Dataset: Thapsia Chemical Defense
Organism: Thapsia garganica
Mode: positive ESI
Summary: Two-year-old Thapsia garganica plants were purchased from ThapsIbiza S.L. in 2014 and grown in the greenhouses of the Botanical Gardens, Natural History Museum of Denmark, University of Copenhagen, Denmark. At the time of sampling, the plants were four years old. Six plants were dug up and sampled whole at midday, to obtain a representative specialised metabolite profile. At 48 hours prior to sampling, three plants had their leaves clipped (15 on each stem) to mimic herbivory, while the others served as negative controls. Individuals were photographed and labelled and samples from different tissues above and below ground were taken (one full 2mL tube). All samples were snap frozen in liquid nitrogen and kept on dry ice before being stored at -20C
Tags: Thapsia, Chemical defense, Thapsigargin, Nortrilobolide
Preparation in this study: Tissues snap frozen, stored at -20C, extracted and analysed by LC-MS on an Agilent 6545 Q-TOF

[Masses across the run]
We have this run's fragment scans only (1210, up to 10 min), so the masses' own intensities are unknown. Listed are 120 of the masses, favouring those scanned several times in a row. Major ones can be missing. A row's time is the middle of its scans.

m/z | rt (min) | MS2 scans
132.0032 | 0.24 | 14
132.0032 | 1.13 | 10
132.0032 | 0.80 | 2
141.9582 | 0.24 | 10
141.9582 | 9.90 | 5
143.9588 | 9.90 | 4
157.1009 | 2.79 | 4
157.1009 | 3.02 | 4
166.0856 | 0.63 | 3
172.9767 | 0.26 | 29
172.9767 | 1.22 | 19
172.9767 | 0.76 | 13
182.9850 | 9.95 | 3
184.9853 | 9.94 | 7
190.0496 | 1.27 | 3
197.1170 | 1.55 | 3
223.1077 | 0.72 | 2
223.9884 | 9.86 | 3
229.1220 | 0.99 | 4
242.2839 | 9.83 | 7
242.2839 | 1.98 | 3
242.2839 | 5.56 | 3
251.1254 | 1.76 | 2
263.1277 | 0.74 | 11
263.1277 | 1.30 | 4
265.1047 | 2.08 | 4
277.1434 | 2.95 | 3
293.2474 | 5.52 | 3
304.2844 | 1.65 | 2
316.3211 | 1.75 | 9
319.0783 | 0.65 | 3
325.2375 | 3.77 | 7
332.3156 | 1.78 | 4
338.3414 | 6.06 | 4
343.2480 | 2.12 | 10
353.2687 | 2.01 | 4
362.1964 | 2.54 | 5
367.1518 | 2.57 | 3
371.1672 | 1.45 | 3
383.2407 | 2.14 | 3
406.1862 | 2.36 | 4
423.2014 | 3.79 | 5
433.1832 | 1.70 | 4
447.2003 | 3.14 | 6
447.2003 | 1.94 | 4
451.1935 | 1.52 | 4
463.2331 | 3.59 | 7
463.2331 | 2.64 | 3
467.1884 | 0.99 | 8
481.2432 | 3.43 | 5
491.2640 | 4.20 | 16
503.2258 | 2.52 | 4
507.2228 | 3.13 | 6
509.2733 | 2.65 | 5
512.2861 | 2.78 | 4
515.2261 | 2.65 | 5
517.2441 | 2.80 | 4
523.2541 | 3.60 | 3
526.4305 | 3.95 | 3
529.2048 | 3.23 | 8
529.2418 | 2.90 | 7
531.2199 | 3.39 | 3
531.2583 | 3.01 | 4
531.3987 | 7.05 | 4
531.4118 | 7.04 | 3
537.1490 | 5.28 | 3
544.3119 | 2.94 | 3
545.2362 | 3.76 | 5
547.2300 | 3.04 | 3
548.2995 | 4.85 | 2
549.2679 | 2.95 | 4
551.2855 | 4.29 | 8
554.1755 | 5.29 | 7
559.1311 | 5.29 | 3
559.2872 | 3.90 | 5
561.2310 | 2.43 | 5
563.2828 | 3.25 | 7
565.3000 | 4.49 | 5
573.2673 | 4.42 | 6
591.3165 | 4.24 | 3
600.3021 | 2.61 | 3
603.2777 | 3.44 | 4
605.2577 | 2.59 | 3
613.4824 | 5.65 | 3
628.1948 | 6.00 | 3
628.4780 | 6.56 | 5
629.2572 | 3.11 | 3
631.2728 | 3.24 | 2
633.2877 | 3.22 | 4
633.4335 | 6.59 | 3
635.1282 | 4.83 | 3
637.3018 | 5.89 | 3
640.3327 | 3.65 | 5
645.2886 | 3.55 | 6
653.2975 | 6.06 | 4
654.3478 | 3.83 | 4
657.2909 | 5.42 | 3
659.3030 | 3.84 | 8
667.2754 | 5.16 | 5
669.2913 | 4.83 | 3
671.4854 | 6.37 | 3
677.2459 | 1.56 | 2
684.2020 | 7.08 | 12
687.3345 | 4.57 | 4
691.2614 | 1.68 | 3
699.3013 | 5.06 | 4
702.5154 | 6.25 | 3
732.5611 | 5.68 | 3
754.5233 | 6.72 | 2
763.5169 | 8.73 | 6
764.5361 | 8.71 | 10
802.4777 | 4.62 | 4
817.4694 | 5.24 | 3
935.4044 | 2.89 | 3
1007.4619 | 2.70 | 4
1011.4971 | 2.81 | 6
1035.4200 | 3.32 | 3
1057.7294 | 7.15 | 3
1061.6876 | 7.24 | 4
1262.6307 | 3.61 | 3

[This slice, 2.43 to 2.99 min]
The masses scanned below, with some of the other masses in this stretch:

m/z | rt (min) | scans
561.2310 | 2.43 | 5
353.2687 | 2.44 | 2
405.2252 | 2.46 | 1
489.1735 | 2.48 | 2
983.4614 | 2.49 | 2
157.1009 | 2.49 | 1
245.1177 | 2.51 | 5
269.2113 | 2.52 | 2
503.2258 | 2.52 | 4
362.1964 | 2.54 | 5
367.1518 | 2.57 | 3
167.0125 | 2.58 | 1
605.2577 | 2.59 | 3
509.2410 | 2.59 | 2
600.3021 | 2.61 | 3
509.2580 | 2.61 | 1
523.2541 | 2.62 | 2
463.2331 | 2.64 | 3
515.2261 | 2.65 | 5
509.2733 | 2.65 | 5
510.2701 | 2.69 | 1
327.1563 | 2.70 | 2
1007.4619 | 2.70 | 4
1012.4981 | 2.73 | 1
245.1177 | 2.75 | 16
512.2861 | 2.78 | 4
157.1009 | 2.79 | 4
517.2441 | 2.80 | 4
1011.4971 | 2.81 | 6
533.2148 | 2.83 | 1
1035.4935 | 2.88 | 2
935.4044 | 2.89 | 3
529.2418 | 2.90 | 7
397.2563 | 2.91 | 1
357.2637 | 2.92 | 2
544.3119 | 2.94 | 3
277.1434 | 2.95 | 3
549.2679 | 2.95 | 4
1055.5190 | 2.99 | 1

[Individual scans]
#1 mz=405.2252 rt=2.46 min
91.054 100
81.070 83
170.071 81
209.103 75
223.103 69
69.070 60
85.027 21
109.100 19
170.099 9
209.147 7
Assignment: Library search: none. No confident formula. By mass alone: 91.054 C7H7+, 81.070 C6H9+, 69.070 C5H9+. Possible markers: 91.054 (benzyl or tropylium).

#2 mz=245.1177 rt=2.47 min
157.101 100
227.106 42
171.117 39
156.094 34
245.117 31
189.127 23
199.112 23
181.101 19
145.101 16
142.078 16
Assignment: Ion formula C15H17O3+; adduct and structure open. Confidence 1.00.
Peak assignments:
  245.117: precursor
  227.106: C15H15O2+ (loss of H2O)
  199.112: C14H15O+ (loss of CH2O2)
  189.127: C13H17O+ (loss of C2O2)
  181.101: C14H13+ (loss of CH2O2 + H2O)
  171.117: C13H15+ (loss of C2H2O3)
  157.101: C12H13+ (loss of C3H4O3)
  156.094: C12H12+•
  145.101: C11H13+
  142.078: C11H10+•

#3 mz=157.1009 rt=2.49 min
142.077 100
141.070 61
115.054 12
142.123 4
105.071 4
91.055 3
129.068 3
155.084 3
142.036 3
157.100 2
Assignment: Ion formula C12H13+; adduct and structure open. Confidence 1.00.
Peak assignments:
  157.100: precursor
  142.077: C11H10+•
  141.070: C11H9+ (loss of CH4)
  115.054: C9H7+ (loss of C3H6)
  105.071: C8H9+ (loss of C4H4)

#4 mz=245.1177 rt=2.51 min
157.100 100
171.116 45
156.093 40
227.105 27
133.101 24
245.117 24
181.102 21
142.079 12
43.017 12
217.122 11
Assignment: Ion formula C15H17O3+; adduct and structure open. Confidence 1.00.
Peak assignments:
  245.117: precursor
  227.105: C15H15O2+ (loss of H2O)
  217.122: C14H17O2+ (loss of CO)
  181.102: C14H13+ (loss of CH2O2 + H2O)
  171.116: C13H15+ (loss of C2H2O3)
  157.100: C12H13+ (loss of C3H4O3)
  156.093: C12H12+•
  133.101: C10H13+
  43.017: C2H3O+

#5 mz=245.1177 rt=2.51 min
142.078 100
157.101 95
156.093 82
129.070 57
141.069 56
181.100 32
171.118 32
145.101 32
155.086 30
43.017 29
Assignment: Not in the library, but it fragments like Pterosin A (Cc1cc2c(c(C)c1CCO)C(=O)C(C)(CO)C2) offset by -4.0313 = -H4. That gives C15H16O3 ([M+H]+). The scaffold is a hypothesis.
Peak assignments:
  181.100: C14H13+ (loss of CH2O2 + H2O)
  157.101: C12H13+ (loss of C3H4O3)
  156.093: C12H12+•
  155.086: C12H11+ (loss of C3H6O3)
  145.101: C11H13+
  142.078: C11H10+•
  141.069: C11H9+
  129.070: C10H9+

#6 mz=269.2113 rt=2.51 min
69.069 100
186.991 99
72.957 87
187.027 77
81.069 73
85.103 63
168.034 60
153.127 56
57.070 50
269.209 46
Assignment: Tentative composition C16H29O3+. Some main peaks are unassigned, so the spectrum may be mixed.

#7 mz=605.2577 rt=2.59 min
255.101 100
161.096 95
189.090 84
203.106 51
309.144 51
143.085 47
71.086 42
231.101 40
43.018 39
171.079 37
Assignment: Ion C29H42NaO12+, likely [M+Na]+ of C29H42O12; structure open. Another ion of the same compound would help confirm this. Confidence 0.92.
Peak assignments:
  309.144: C18H22NaO3+
  255.101: C16H15O3+
  231.101: C14H15O3+
  203.106: C13H15O2+
  189.090: C12H13O2+
  171.079: C12H11O+
  161.096: C11H13O+
  143.085: C11H11+
  71.086: C5H11+
  43.018: C2H3O+

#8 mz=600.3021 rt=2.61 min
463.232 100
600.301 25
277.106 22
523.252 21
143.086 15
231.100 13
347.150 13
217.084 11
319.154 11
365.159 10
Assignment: Appears at about the same time as scan 7, and the two masses fit one molecule, C29H42O12, as [M+Na]+ there and [M+NH4]+ here. That would make the ion C29H46NO12+.
Peak assignments:
  600.301: precursor
  523.252: C27H39O10+ (loss of C2H7NO2)
  463.232: C25H35O8+
  365.159: C19H25O7+
  347.150: C19H23O6+
  319.154: C18H23O5+
  277.106: C15H17O5+
  231.100: C14H15O3+
  217.084: C13H13O3+
  143.086: C11H11+

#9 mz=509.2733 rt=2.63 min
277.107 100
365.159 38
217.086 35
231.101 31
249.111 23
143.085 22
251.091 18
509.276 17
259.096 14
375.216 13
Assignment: Ion C27H41O9+, likely [M+H]+ of C27H40O9; structure open. Confidence 0.94.
Peak assignments:
  509.276: precursor
  375.216: C22H31O5+
  365.159: C19H25O7+
  277.107: C15H17O5+
  259.096: C15H15O4+
  251.091: C13H15O5+
  249.111: C14H17O4+
  231.101: C14H15O3+
  217.086: C13H13O3+
  143.085: C11H11+

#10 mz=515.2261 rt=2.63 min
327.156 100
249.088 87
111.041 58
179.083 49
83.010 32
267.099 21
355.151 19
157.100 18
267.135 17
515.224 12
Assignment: Ion C26H36NaO9+, likely [M+Na]+ of C26H36O9; structure open. Another ion of the same compound would help confirm this. Confidence 0.90.
Peak assignments:
  515.224: precursor
  267.135: C16H20NaO2+
  249.088: C15H14NaO2+
  157.100: C12H13+
  111.041: C4H8NaO2+
  83.010: C2H4NaO2+

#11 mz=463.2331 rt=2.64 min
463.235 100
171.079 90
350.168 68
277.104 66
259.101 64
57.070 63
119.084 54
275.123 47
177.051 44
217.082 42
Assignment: Tentative composition C25H35O8+. A better scan would help confirm this.

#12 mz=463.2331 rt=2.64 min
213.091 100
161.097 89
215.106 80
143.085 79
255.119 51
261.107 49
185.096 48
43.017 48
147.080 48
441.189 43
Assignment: Tentative composition C25H35O8+. Confidence 0.58.
Peak assignments:
  215.106: C14H15O2+
  213.091: C14H13O2+
  185.096: C13H13O+
  161.097: C11H13O+
  147.080: C10H11O+
  143.085: C11H11+
  43.017: C2H3O+

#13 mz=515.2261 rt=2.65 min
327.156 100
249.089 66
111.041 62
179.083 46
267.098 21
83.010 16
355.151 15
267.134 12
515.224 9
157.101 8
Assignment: Ion C26H36NaO9+, likely [M+Na]+ of C26H36O9; structure open. Another ion of the same compound would help confirm this. Confidence 0.90.
Peak assignments:
  515.224: precursor
  267.134: C16H20NaO2+
  267.098: C15H16NaO3+
  157.101: C12H13+
  111.041: C4H8NaO2+
  83.010: C2H4NaO2+

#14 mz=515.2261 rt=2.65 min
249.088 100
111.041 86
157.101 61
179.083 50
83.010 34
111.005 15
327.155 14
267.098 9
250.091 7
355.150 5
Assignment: Tentative composition C26H36NaO9+. Another ion of the same compound would help confirm this. Confidence 0.68.
Peak assignments:
  355.150: C19H24NaO5+
  327.155: C18H24NaO4+
  267.098: C15H16NaO3+
  249.088: C15H14NaO2+
  157.101: C12H13+
  111.041: C4H8NaO2+
  111.005: C3H4NaO3+
  83.010: C2H4NaO2+

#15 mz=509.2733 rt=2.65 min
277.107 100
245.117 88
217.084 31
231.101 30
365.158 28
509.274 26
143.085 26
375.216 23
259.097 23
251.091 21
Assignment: Ion C27H41O9+, likely [M+H]+ of C27H40O9; structure open. Confidence 0.91.
Peak assignments:
  509.274: precursor
  375.216: C22H31O5+
  365.158: C19H25O7+
  277.107: C15H17O5+
  259.097: C15H15O4+
  251.091: C13H15O5+
  245.117: C15H17O3+
  231.101: C14H15O3+
  217.084: C13H13O3+
  143.085: C11H11+

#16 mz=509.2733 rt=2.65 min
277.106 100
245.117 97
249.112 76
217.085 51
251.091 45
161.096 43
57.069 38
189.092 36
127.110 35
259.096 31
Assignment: Tentative composition C27H41O9+. A better scan would help confirm this. Confidence 0.82.
Peak assignments:
  277.106: C15H17O5+
  259.096: C15H15O4+
  251.091: C13H15O5+
  249.112: C14H17O4+
  245.117: C15H17O3+
  217.085: C13H13O3+
  161.096: C11H13O+
  57.069: C4H9+

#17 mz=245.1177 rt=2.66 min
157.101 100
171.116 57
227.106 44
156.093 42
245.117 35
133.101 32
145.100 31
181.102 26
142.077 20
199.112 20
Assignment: Ion formula C15H17O3+; adduct and structure open. Confidence 1.00.
Peak assignments:
  245.117: precursor
  227.106: C15H15O2+ (loss of H2O)
  199.112: C14H15O+ (loss of CH2O2)
  181.102: C14H13+ (loss of CH2O2 + H2O)
  171.116: C13H15+ (loss of C2H2O3)
  157.101: C12H13+ (loss of C3H4O3)
  156.093: C12H12+•
  145.100: C11H13+
  142.077: C11H10+•
  133.101: C10H13+

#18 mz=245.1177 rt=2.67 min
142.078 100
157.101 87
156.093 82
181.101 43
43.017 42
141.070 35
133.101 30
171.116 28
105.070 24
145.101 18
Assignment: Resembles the [M+H]+ spectrum of Pterosin A (Cc1cc2c(c(C)c1CCO)C(=O)C(C)(CO)C2, m/z 249.1485); the precursor differs by -H4. Likely C15H16O3, observed as [M+H]+. The scaffold is a hypothesis.
Peak assignments:
  181.101: C14H13+ (loss of CH2O2 + H2O)
  171.116: C13H15+ (loss of C2H2O3)
  157.101: C12H13+ (loss of C3H4O3)
  156.093: C12H12+•
  145.101: C11H13+
  142.078: C11H10+•
  141.070: C11H9+
  133.101: C10H13+
  105.070: C8H9+

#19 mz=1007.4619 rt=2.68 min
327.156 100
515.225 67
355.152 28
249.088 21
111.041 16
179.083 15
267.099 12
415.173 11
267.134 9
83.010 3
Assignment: Appears at about the same time as scan 10, and the two masses fit one molecule, C26H36O9, as [M+Na]+ there and [2M+Na]+ here. That would make the ion C52H72NaO18+.
Peak assignments:
  267.134: C16H20NaO2+
  111.041: C4H8NaO2+

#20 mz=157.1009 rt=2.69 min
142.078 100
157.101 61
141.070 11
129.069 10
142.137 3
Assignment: Ion formula C12H13+; adduct and structure open. Confidence 1.00.
Peak assignments:
  157.101: precursor
  142.078: C11H10+•
  141.070: C11H9+ (loss of CH4)
  129.069: C10H9+ (loss of C2H4)

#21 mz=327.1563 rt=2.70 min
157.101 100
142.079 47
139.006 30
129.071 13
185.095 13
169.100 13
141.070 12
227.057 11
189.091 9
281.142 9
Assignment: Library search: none. No confident formula. By mass alone: 169.100 C13H13+, 157.101 C12H13+, 141.070 C11H9+.

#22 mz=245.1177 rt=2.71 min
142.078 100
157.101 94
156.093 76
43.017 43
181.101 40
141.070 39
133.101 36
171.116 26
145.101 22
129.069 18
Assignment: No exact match. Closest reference: a known compound, CC1=C2CC3OC3(C)CCC3OC3(C)CC2(O)OC1=O ([M+H-H2O]+ 263.1278), shifted by -18.0106 (-H2O). That gives C15H17O3+. The scaffold is a hypothesis.
Peak assignments:
  181.101: C14H13+ (loss of CH2O2 + H2O)
  171.116: C13H15+ (loss of C2H2O3)
  157.101: C12H13+ (loss of C3H4O3)
  156.093: C12H12+•
  145.101: C11H13+
  142.078: C11H10+•
  141.070: C11H9+
  133.101: C10H13+
  129.069: C10H9+

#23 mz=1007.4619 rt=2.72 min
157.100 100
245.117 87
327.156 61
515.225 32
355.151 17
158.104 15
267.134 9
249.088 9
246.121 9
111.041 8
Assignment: Comes out with scan 10, and together they fit one molecule, C26H36O9, as [M+Na]+ there and [2M+Na]+ here. So this ion is probably C52H72NaO18+.
Peak assignments:
  267.134: C16H20NaO2+
  245.117: C15H17O3+
  157.100: C12H13+
  111.041: C4H8NaO2+

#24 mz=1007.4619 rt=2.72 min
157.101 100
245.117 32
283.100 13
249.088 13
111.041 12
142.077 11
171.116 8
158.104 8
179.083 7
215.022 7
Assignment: Elutes with scan 10, and the two masses fit one molecule, C26H36O9, as [M+Na]+ there and [2M+Na]+ here. So this ion is probably C52H72NaO18+.
Peak assignments:
  283.100: C10H19O9+
  249.088: C15H14NaO2+
  245.117: C15H17O3+
  171.116: C13H15+
  157.101: C12H13+
  142.077: C11H10+•
  111.041: C4H8NaO2+

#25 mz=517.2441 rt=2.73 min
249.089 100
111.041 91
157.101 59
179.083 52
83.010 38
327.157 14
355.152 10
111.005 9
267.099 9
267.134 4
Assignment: Tentative composition C26H38NaO9+. Another ion of the same compound would help confirm this. Confidence 0.65.
Peak assignments:
  355.152: C19H24NaO5+
  157.101: C12H13+
  111.041: C4H8NaO2+
  111.005: C3H4NaO3+
  83.010: C2H4NaO2+

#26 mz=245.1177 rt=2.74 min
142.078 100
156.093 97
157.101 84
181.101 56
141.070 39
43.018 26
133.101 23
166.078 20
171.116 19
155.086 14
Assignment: Level 3: related to the [M+H]+ ion of Pterosin A, Cc1cc2c(c(C)c1CCO)C(=O)C(C)(CO)C2, with -H4 (-4.0313 Da). Ion C15H17O3+, neutral C15H16O3. The scaffold is a hypothesis.
Peak assignments:
  181.101: C14H13+ (loss of CH2O2 + H2O)
  171.116: C13H15+ (loss of C2H2O3)
  166.078: C13H10+•
  157.101: C12H13+ (loss of C3H4O3)
  156.093: C12H12+•
  155.086: C12H11+ (loss of C3H6O3)
  142.078: C11H10+•
  141.070: C11H9+
  133.101: C10H13+

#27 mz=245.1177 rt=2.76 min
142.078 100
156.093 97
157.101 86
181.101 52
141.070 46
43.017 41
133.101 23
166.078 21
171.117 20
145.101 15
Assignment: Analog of Pterosin A (Cc1cc2c(c(C)c1CCO)C(=O)C(C)(CO)C2); mass difference -4.0313, -H4. Ion C15H17O3+, neutral C15H16O3. The formula is firmer than the structure.
Peak assignments:
  181.101: C14H13+ (loss of CH2O2 + H2O)
  171.117: C13H15+ (loss of C2H2O3)
  166.078: C13H10+•
  157.101: C12H13+ (loss of C3H4O3)
  156.093: C12H12+•
  145.101: C11H13+
  142.078: C11H10+•
  141.070: C11H9+
  133.101: C10H13+

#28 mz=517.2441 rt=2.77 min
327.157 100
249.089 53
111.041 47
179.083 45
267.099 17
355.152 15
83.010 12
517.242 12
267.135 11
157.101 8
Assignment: Tentative composition C28H37O9+. A better scan would help confirm this. Confidence 0.64.
Peak assignments:
  517.242: precursor
  355.152: C21H23O5+
  327.157: C20H23O4+
  267.135: C18H19O2+
  267.099: C17H15O3+
  249.089: C17H13O2+
  157.101: C12H13+

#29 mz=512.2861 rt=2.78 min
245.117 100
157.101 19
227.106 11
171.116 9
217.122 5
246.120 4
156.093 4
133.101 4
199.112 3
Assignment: Ion C26H42NO9+, likely [M+NH4]+ of C26H38O9; structure open. Confidence 0.97. Class: Prenol lipids.
Peak assignments:
  245.117: C15H17O3+
  227.106: C15H15O2+
  217.122: C14H17O2+
  171.116: C13H15+
  157.101: C12H13+

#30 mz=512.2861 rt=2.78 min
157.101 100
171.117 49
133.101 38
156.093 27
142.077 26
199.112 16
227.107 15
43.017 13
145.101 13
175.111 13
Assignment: Ion C26H42NO9+, likely [M+NH4]+ of C26H38O9; structure open. Confidence 0.78.
Peak assignments:
  227.107: C15H15O2+
  199.112: C14H15O+
  175.111: C12H15O+
  171.117: C13H15+
  157.101: C12H13+
  156.093: C12H12+•
  145.101: C11H13+
  142.077: C11H10+•
  133.101: C10H13+
  43.017: C2H3O+

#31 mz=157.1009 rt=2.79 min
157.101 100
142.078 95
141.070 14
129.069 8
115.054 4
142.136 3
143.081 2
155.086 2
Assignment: Ion formula C12H13+; adduct and structure open. Confidence 1.00.
Peak assignments:
  157.101: precursor
  142.078: C11H10+•
  141.070: C11H9+ (loss of CH4)
  129.069: C10H9+ (loss of C2H4)

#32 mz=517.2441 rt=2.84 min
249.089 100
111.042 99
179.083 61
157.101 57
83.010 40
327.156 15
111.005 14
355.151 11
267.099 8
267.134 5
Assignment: Comes out with scan 29, and together they fit one molecule, C26H38O9, as [M+NH4]+ there and [M+Na]+ here. Without that clue: Tentative composition C28H37O9+. A better scan would help confirm this. Some main peaks are unassigned, so the spectrum may be mixed.

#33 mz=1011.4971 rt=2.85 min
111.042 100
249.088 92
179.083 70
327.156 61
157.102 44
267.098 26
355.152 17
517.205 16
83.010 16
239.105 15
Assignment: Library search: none. No confident formula. By mass alone: 157.102 C12H13+.

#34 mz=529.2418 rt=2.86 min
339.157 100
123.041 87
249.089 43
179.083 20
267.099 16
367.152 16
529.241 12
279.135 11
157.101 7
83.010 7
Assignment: Tentative composition C27H38NaO9+. Confidence 0.57.
Structure candidates for C27H38O9 [M+Na]+, most likely first:
  CC=C(C)C(=O)OC1C=C(C)C2C3OC(=O)C(C)(O)C3C(OC(=O)C(C)CC)CC(C)(OC(C)=O)C12: 0.21
  not listed: 0.79
Peak assignments:
  529.241: precursor
  367.152: C20H24NaO5+
  279.135: C17H20NaO2+
  157.101: C12H13+
  123.041: C5H8NaO2+
  83.010: C2H4NaO2+

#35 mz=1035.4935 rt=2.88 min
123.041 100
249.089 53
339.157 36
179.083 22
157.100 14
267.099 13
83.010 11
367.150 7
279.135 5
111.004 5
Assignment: Tentative composition C54H76NaO18+. Confidence 0.80.
Peak assignments:
  279.135: C17H20NaO2+
  157.100: C12H13+
  123.041: C5H8NaO2+
  111.004: C3H4NaO3+
  83.010: C2H4NaO2+

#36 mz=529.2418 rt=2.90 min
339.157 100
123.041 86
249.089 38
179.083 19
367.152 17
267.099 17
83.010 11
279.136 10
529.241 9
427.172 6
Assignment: Tentative composition C27H38NaO9+. Confidence 0.57.
Structure candidates for C27H38O9 [M+Na]+, most likely first:
  CC=C(C)C(=O)OC1C=C(C)C2C3OC(=O)C(C)(O)C3C(OC(=O)C(C)CC)CC(C)(OC(C)=O)C12: 0.21
  not listed: 0.79
Peak assignments:
  529.241: precursor
  367.152: C20H24NaO5+
  123.041: C5H8NaO2+
  83.010: C2H4NaO2+

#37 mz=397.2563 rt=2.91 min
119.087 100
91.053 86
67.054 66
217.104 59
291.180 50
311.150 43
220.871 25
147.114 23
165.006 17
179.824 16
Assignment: Tentative composition C22H37O6+. A better scan would help confirm this. Confidence 0.77.
Structure candidates for C22H36O6 [M+H]+, most likely first:
  Rollicosin, CC1C=C(CC(O)CCCCCCCCCCC(O)C2CCC(=O)O2)C(=O)O1: 0.10
  CCC(COC(C)=O)(COC(=O)C1CCCCC1)COC(=O)C1CCCCC1: 0.03
  not listed: 0.87
Peak assignments:
  311.150: C16H23O6+ (loss of C6H14)
  291.180: C14H27O6+
  91.053: C7H7+
  67.054: C5H7+

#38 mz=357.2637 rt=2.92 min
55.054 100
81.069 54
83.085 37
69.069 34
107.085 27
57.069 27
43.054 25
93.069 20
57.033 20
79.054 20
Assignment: Tentative composition C20H37O5+. Confidence 0.75.
Peak assignments:
  107.085: C8H11+
  93.069: C7H9+
  83.085: C6H11+
  81.069: C6H9+
  79.054: C6H7+
  69.069: C5H9+
  57.069: C4H9+
  57.033: C3H5O+
  55.054: C4H7+
  43.054: C3H7+

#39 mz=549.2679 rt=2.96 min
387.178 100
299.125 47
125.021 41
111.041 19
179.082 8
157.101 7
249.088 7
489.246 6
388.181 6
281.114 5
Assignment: Tentative composition C27H42NaO10+. Confidence 0.71.
Peak assignments:
  387.178: C20H28NaO6+
  157.101: C12H13+
  125.021: C4H6NaO3+
  111.041: C4H8NaO2+

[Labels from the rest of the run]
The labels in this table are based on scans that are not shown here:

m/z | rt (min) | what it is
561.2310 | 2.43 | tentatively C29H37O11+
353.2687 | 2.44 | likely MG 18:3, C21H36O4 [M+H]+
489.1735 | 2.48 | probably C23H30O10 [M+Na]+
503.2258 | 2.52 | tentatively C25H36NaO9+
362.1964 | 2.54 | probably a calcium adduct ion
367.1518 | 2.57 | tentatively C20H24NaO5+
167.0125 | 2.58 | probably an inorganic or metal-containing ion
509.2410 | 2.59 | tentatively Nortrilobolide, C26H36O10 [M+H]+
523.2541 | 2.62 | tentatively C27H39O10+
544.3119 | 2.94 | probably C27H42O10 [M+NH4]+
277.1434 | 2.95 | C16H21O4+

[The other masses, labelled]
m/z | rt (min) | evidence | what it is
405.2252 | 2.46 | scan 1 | not assigned
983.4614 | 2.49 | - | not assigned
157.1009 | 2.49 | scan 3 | C12H13+
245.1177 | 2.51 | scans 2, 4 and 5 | probably C15H16O3 [M+H]+
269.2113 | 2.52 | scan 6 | tentatively C16H29O3+ (the spectrum may be mixed)
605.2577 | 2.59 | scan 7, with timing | probably [M+Na]+ of the molecule that gives 600.3021 (C29H42O12)
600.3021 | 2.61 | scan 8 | probably C29H42O12 [M+NH4]+
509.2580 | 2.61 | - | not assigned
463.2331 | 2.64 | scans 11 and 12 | tentatively C25H35O8+
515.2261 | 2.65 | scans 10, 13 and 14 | probably C26H36O9 [M+Na]+
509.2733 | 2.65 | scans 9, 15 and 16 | probably C27H40O9 [M+H]+
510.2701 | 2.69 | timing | probably [M+NH4]+ of the molecule that gives 515.2261 (C26H36O9)
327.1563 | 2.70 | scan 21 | not assigned
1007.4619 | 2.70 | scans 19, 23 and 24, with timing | probably [2M+Na]+ of the molecule that gives 515.2261 (C26H36O9)
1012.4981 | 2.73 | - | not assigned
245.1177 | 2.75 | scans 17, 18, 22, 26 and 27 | probably C15H16O3 [M+H]+
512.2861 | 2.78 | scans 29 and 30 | probably C26H38O9 [M+NH4]+
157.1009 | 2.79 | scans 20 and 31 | C12H13+
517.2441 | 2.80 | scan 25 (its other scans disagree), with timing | probably [M+Na]+ of the molecule that gives 512.2861 (C26H38O9)
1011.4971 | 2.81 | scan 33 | not assigned
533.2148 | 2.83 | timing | probably [M+K]+ of the molecule that gives 512.2861 (C26H38O9)
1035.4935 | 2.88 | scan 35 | tentatively C54H76NaO18+
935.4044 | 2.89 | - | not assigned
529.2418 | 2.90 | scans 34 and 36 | tentatively C27H38NaO9+
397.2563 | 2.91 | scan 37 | tentatively C22H37O6+
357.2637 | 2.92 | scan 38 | tentatively C20H37O5+
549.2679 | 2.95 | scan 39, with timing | probably [M+Na]+ of the molecule that gives 544.3119 (C27H42O10)
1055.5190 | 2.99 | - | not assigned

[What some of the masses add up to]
- At 2.61 min, 2 masses probably come from one molecule, C29H42O12: 600.3021 [M+NH4]+ and 605.2577 [M+Na]+.
- At 2.65 min, 3 masses probably come from one molecule, C26H36O9: 515.2261 [M+Na]+, 510.2701 [M+NH4]+ and 1007.4619 [2M+Na]+.
- At 2.78 min, 3 masses probably come from one molecule, C26H38O9: 512.2861 [M+NH4]+, 517.2441 [M+Na]+ and 533.2148 [M+K]+.
- At 2.94 min, 2 masses probably come from one molecule, C27H42O10: 544.3119 [M+NH4]+ and 549.2679 [M+Na]+.